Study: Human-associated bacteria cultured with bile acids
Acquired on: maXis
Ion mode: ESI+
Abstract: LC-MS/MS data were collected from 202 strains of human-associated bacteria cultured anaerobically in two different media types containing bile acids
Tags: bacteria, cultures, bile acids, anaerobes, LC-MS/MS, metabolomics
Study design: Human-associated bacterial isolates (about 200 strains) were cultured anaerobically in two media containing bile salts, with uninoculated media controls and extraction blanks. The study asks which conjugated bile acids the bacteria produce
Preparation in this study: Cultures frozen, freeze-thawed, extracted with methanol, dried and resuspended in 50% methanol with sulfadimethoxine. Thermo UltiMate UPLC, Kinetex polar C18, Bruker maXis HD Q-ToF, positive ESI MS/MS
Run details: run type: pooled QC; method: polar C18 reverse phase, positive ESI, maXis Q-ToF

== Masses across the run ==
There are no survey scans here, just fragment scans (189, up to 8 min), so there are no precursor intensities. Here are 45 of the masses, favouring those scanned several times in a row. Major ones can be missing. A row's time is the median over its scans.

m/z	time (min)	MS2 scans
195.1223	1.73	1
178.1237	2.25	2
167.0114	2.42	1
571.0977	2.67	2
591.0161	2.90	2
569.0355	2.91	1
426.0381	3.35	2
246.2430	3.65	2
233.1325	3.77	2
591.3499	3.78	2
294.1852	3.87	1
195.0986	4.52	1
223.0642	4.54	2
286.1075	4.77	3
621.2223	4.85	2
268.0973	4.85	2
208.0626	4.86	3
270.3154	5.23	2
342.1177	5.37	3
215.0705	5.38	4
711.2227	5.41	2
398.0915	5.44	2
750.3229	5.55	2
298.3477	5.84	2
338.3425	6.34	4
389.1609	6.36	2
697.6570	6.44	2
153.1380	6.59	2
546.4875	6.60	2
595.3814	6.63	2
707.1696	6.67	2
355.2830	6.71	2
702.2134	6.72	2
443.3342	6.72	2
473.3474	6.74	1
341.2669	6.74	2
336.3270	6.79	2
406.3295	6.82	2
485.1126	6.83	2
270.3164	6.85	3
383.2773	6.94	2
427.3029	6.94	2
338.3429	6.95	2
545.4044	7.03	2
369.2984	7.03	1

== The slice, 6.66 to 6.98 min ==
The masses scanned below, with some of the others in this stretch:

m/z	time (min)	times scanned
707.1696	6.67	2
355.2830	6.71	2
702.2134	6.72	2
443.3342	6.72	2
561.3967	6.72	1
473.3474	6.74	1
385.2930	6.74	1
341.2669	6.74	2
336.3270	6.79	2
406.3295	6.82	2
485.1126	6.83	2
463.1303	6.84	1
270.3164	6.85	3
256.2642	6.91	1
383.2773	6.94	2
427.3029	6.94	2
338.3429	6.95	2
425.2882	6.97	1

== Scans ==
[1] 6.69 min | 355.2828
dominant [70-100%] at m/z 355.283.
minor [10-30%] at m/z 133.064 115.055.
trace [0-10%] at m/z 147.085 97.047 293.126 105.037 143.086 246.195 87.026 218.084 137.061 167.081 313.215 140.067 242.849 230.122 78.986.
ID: Best ion formula, uncertain: C21H39O4+. This scan alone may not settle the call.

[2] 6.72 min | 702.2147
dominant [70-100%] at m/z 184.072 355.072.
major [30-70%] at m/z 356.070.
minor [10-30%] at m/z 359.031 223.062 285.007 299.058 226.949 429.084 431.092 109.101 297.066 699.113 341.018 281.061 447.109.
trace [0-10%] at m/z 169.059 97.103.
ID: Likely siloxane background ion. This scan alone may not settle the call. (p = 0.93)

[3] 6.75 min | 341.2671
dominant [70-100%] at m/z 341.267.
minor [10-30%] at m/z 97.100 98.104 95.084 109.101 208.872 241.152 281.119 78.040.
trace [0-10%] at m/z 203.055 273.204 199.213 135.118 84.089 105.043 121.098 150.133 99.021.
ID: Best ion formula, uncertain: C20H37O4+. This scan alone may not settle the call.

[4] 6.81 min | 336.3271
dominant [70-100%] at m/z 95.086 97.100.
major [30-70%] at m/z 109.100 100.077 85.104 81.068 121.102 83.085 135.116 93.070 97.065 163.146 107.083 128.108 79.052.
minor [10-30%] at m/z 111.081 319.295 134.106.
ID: C22H42NO+; most likely C22H41NO as [M+H]+. No structure assigned.

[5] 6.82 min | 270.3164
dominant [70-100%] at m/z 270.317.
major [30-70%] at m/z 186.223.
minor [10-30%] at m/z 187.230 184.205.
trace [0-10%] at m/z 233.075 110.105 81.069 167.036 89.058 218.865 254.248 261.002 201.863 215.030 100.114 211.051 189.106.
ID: Composition C18H40N+; not identified further. (p = 0.98). Likely class: Organonitrogen compounds. This scan alone may not settle the call.
Peaks: 184.205 C12H26N+ (loss of C6H14) | 186.223 C12H28N+ (loss of C6H12) | 270.317 C18H40N+ precursor

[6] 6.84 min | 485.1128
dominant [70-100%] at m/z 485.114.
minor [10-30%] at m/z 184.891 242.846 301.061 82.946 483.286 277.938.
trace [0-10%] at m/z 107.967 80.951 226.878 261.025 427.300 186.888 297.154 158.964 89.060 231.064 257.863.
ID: Best ion formula, uncertain: C23H21F3N2NaO3S+. This ion alone may not settle the call.

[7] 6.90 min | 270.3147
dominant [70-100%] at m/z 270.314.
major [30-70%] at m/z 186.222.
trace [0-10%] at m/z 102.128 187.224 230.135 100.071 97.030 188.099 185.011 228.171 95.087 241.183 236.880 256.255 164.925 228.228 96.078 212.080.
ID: Composition C18H40N+; not identified further. This scan alone may not settle the call. (p = 0.97).
Peaks: 102.128 C6H16N+ | 186.222 C12H28N+ (loss of C6H12) | 270.314 C18H40N+ precursor

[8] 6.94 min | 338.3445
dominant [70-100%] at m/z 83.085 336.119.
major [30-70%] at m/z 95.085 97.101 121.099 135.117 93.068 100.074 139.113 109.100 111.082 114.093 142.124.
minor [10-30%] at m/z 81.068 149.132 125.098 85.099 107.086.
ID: Low-mass fragments fit 139.113 C9H15O+, 135.117 C10H15+, 107.086 C8H11+, 97.101 C7H13+, 95.085 C7H11+, 83.085 C6H11+. Formula: undetermined. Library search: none.

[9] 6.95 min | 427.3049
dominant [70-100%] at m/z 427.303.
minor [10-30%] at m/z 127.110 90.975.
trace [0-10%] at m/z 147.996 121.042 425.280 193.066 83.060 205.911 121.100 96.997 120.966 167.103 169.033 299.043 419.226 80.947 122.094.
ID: Low-mass fragments fit 121.100 C9H13+, 83.060 C4H7N2+. Formula: undetermined. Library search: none.

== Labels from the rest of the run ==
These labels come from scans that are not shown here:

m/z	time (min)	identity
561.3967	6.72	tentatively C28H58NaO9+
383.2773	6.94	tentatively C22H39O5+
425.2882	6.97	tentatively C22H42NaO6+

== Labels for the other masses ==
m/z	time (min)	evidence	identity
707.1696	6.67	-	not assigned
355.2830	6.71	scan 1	tentatively C21H39O4+
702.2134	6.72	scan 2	probably a siloxane background ion
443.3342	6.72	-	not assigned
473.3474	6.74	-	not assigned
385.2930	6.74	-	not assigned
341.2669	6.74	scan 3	tentatively C20H37O4+
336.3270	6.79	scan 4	probably C22H41NO [M+H]+
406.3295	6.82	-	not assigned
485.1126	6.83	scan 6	tentatively C23H21F3N2NaO3S+
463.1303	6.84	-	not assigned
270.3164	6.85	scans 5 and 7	probably C18H40N+
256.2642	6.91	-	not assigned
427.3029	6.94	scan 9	not assigned
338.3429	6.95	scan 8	not assigned